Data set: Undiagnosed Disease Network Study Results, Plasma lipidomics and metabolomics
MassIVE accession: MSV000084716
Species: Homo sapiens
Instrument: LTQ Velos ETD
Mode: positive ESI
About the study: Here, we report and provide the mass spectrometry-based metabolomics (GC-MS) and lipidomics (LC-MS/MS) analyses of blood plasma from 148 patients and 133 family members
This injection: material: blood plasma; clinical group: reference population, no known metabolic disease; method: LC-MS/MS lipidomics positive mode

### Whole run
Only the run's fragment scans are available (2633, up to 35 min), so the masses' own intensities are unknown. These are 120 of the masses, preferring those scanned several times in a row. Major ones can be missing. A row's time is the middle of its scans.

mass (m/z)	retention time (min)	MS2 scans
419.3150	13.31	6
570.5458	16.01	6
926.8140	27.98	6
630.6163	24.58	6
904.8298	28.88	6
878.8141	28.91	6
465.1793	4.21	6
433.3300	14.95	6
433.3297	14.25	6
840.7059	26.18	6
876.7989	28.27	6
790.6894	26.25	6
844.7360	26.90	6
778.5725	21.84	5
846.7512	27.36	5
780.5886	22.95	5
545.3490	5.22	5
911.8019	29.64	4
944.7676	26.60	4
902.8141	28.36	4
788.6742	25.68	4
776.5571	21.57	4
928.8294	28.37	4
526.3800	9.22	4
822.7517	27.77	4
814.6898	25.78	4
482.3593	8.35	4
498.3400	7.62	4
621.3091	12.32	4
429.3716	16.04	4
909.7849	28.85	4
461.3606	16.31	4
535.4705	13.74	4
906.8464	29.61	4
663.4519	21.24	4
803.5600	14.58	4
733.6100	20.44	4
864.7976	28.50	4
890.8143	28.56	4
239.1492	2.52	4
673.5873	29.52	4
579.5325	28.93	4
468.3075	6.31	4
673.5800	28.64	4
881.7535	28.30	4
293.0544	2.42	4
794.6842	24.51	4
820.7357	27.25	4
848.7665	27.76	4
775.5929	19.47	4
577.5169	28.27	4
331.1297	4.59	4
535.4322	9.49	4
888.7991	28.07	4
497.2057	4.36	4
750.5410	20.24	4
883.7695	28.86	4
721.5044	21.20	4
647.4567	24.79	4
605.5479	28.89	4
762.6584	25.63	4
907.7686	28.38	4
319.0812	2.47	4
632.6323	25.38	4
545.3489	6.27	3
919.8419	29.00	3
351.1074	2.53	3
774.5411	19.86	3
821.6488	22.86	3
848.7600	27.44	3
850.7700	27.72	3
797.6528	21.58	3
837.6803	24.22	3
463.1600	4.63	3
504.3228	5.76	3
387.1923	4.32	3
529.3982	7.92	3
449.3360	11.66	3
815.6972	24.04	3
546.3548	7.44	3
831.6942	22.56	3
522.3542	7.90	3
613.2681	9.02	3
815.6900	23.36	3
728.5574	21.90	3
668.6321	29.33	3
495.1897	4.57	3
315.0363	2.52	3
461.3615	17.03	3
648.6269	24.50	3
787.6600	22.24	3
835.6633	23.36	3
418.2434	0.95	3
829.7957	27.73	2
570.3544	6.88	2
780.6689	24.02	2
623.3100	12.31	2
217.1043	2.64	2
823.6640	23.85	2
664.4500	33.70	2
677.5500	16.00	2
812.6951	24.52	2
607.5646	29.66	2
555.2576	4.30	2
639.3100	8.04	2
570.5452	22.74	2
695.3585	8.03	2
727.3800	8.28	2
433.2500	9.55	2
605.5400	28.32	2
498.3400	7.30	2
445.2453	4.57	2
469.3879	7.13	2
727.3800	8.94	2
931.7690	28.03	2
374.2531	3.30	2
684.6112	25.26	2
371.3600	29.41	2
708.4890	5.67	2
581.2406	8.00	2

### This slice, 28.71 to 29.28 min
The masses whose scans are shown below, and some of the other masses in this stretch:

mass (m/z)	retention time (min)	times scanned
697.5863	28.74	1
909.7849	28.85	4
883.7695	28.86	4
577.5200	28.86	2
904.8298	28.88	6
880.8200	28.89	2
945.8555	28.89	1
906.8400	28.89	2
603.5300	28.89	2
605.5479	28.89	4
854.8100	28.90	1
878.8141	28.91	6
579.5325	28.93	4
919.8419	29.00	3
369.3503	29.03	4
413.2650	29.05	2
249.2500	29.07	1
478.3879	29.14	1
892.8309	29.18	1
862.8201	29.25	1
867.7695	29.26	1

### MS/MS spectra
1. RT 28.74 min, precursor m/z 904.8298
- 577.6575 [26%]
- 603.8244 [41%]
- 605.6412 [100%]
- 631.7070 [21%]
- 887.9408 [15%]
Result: Tentative composition C57H110NO6+. A better scan would help confirm this.

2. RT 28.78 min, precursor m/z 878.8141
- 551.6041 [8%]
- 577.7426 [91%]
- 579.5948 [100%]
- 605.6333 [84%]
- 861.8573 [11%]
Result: Tentative composition C55H108NO6+. A better scan would help confirm this.

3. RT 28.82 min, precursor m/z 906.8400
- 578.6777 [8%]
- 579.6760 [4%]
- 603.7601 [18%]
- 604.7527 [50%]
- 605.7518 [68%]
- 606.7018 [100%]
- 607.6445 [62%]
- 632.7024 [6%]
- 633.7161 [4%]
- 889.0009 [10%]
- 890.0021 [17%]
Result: Tentative composition C57H110NO6+. The selected precursor is its M+2 isotope peak.

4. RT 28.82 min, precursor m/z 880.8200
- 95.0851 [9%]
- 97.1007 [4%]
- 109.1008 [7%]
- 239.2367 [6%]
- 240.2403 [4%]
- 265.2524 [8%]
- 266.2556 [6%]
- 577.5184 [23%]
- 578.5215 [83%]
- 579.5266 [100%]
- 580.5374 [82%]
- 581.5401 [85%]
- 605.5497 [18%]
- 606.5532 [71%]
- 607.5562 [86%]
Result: The ion is C55H108NO6+. The selected precursor is its M+2 isotope peak.

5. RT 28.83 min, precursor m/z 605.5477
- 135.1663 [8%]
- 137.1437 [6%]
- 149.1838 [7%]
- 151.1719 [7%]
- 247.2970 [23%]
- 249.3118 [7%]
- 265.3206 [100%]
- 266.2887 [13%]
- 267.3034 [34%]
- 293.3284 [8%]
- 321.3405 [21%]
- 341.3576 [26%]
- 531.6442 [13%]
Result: The ion is C39H73O4+. A better scan would help confirm this.

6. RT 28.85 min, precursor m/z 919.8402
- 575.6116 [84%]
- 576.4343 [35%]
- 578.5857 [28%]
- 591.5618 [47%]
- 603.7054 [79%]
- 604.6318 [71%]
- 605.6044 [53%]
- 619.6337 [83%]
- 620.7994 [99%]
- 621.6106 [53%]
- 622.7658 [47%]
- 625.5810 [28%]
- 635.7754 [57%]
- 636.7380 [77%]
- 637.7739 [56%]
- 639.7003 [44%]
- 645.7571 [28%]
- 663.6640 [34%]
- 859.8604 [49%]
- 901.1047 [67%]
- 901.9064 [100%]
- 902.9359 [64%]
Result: Tentative composition C57H111N2O6+. This ion alone may not settle the call.

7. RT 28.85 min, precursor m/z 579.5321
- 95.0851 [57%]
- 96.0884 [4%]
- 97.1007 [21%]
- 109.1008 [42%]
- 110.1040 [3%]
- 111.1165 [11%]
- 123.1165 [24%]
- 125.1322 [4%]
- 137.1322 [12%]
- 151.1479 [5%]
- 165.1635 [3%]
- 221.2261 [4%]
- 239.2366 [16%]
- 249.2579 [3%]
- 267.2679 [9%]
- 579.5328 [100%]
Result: Tentative composition C37H71O4+.
Peak formulas, by exact mass: m/z 579.5328 C37H71O4+ precursor | m/z 267.2679 C18H35O+ | m/z 249.2579 C18H33+ | m/z 239.2366 C16H31O+ | m/z 221.2261 C16H29+ | m/z 165.1635 C12H21+ | m/z 151.1479 C11H19+ | m/z 137.1322 C10H17+ | m/z 125.1322 C9H17+ | m/z 123.1165 C9H15+ | m/z 111.1165 C8H15+ | m/z 109.1008 C8H13+ | m/z 97.1007 C7H13+ | m/z 95.0851 C7H11+

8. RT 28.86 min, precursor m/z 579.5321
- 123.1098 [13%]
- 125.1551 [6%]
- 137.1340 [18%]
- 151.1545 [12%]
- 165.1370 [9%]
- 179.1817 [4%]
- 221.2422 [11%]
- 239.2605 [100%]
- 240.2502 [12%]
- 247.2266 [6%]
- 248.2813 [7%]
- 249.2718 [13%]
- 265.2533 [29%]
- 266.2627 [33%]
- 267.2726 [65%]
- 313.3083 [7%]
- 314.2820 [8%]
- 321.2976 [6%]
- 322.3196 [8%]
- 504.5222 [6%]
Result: The ion is C37H71O4+. A better scan would help confirm this.

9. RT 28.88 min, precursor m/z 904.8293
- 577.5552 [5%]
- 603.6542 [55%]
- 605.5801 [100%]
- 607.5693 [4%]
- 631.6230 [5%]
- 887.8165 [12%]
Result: The ion is C57H110NO6+. A better scan would help confirm this.

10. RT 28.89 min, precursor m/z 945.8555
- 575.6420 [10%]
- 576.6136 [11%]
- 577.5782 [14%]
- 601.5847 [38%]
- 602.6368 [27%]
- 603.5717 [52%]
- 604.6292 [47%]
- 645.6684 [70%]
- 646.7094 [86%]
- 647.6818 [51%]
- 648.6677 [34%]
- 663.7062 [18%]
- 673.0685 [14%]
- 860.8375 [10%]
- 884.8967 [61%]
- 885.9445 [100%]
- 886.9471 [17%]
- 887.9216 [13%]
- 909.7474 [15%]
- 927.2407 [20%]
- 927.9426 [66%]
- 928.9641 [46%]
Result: Tentative composition C59H113N2O6+. This ion alone may not settle the call.

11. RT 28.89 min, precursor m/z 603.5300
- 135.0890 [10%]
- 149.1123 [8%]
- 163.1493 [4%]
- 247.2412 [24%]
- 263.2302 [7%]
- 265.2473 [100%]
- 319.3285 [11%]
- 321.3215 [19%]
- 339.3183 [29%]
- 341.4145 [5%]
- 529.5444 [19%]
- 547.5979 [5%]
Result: The ion is C39H71O4+. A better scan would help confirm this.

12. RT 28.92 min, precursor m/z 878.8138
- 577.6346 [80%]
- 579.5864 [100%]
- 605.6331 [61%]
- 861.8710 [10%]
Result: Tentative composition C55H108NO6+. A better scan would help confirm this.

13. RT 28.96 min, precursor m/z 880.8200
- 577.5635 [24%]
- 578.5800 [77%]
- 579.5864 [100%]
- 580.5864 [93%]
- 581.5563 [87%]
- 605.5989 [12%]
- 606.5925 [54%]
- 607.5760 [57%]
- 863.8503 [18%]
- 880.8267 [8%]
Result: The ion is C55H108NO6+. The selected precursor is its M+2 isotope peak.

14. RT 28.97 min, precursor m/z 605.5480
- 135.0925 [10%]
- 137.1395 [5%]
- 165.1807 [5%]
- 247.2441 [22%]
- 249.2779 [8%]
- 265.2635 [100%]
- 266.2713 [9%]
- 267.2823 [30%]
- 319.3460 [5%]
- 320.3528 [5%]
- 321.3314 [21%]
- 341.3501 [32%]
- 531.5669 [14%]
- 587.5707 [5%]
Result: Tentative composition C39H73O4+.

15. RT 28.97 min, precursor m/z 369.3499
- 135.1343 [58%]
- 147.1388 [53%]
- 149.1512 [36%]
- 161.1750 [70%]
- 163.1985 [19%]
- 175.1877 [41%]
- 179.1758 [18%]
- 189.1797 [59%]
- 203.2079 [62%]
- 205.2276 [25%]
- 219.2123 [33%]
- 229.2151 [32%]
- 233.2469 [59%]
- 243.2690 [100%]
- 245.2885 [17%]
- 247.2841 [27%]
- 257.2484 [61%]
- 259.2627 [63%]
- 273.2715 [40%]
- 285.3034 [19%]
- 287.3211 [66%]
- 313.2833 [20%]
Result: The ion is C27H45+. A better scan would help confirm this. Some main peaks are unassigned, so the spectrum may be mixed.

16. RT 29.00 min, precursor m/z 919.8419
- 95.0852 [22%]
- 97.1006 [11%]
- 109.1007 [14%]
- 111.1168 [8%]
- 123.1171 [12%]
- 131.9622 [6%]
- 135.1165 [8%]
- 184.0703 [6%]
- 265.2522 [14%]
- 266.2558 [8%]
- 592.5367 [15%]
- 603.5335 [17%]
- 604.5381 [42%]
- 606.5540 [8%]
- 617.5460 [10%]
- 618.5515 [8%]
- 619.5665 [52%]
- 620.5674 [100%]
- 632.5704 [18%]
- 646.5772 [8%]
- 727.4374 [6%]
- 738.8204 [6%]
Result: Tentative composition C57H111N2O6+. This ion alone may not settle the call.
Peak formulas, by exact mass: m/z 646.5772 C41H76NO4+ | m/z 619.5665 C40H75O4+ | m/z 617.5460 C35H73N2O6+ | m/z 603.5335 C39H71O4+ | m/z 265.2522 C18H33O+ | m/z 135.1165 C10H15+ | m/z 123.1171 C9H15+ | m/z 111.1168 C8H15+ | m/z 109.1007 C8H13+ | m/z 97.1006 C7H13+ | m/z 95.0852 C7H11+

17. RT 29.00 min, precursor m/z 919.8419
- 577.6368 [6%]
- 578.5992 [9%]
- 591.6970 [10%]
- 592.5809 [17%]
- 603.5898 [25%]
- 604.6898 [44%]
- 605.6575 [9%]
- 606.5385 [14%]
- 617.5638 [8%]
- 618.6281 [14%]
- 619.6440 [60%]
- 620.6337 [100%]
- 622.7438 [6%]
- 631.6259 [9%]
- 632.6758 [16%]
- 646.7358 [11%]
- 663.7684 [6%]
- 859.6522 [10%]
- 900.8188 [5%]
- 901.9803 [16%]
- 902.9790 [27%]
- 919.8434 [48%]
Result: Tentative composition C57H111N2O6+. This ion alone may not settle the call.

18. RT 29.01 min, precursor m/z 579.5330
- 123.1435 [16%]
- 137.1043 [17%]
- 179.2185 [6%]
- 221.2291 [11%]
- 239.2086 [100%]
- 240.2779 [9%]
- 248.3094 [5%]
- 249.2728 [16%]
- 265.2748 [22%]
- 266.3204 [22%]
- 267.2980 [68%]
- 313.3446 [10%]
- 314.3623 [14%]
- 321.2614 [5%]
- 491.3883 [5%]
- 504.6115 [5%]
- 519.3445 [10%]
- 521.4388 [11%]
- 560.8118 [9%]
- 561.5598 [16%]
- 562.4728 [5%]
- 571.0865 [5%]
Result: The ion is C37H71O4+. A better scan would help confirm this.

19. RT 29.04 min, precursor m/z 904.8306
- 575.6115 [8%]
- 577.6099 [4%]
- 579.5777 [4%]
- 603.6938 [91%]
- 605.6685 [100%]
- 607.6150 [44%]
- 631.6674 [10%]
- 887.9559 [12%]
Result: The ion is C57H110NO6+. A better scan would help confirm this.

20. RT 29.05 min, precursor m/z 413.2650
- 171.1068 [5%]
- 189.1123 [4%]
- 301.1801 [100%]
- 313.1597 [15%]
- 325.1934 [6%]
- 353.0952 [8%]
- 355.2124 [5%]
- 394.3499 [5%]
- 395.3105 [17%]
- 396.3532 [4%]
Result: Tentative composition C24H38NaO4+. A better scan would help confirm this.
Peak formulas, by exact mass: m/z 301.1801 C19H25O3+ | m/z 189.1123 C9H17O4+

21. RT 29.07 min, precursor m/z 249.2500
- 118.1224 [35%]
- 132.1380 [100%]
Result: Unassigned.

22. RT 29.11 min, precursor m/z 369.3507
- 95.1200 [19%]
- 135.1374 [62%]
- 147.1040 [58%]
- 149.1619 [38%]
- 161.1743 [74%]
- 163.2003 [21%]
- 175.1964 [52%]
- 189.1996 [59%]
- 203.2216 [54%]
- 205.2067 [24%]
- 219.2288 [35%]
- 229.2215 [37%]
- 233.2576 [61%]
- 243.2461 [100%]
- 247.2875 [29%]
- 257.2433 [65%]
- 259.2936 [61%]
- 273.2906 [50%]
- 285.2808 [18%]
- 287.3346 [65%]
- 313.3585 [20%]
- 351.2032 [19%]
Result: The ion is C27H45+. A better scan would help confirm this. Some main peaks are unassigned, so the spectrum may be mixed.

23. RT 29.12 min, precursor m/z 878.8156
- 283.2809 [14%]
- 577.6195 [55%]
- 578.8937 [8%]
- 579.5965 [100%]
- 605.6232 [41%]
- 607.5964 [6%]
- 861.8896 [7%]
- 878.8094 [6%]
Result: The ion is C55H108NO6+. A better scan would help confirm this.

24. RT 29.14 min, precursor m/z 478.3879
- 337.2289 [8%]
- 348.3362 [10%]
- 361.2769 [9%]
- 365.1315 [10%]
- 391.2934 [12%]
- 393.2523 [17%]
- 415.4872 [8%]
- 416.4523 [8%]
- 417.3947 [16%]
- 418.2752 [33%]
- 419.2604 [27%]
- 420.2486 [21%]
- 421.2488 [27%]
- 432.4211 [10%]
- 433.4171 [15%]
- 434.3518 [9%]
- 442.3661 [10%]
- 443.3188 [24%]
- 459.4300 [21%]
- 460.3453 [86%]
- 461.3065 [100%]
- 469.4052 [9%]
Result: Tentative composition C29H52NO4+. A better scan would help confirm this.

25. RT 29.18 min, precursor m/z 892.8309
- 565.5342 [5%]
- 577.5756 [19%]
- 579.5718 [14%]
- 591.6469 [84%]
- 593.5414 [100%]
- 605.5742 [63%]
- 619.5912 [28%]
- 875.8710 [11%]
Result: Tentative composition C56H110NO6+. A better scan would help confirm this.

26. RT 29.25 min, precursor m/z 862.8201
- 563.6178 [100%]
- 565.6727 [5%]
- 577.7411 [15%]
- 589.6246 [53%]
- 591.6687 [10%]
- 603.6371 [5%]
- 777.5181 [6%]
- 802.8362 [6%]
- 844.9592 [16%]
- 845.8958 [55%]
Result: Tentative composition C55H108NO5+. A better scan would help confirm this.

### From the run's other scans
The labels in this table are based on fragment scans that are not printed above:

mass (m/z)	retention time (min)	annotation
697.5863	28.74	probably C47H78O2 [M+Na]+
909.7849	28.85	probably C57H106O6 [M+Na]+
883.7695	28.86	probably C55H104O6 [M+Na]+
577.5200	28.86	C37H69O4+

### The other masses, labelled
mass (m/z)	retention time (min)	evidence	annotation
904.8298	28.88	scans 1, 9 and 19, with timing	probably [M+NH4]+ of the molecule that gives 909.7849 (C57H106O6)
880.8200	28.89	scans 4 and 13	perhaps an isotope peak of C55H108NO6+
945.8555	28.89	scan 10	tentatively C59H113N2O6+
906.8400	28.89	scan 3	perhaps an isotope peak of C57H110NO6+
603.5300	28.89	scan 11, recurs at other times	probably C39H71O4+ (perhaps background, or a peak's tail)
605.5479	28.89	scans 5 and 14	probably C39H73O4+
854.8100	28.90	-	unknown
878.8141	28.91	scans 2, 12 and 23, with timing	probably [M+NH4]+ of the molecule that gives 883.7695 (C55H104O6)
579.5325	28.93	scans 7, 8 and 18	tentatively C37H71O4+
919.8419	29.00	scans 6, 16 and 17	tentatively C57H111N2O6+
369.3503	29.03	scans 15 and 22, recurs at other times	probably C27H45+ (the spectrum may be mixed) (perhaps background, or a peak's tail)
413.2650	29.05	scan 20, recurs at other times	tentatively C24H38NaO4+ (perhaps background, or a peak's tail)
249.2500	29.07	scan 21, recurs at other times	unknown (perhaps background, or a peak's tail)
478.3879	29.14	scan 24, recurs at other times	tentatively C29H52NO4+ (perhaps background, or a peak's tail)
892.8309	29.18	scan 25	tentatively C56H110NO6+
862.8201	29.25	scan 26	tentatively C55H108NO5+
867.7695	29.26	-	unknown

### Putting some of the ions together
- At 28.85 min, 2 masses probably come from one molecule, C57H106O6: 909.7849 [M+Na]+ and 904.8298 [M+NH4]+.
- At 28.86 min, 2 masses probably come from one molecule, C55H104O6: 883.7695 [M+Na]+ and 878.8141 [M+NH4]+.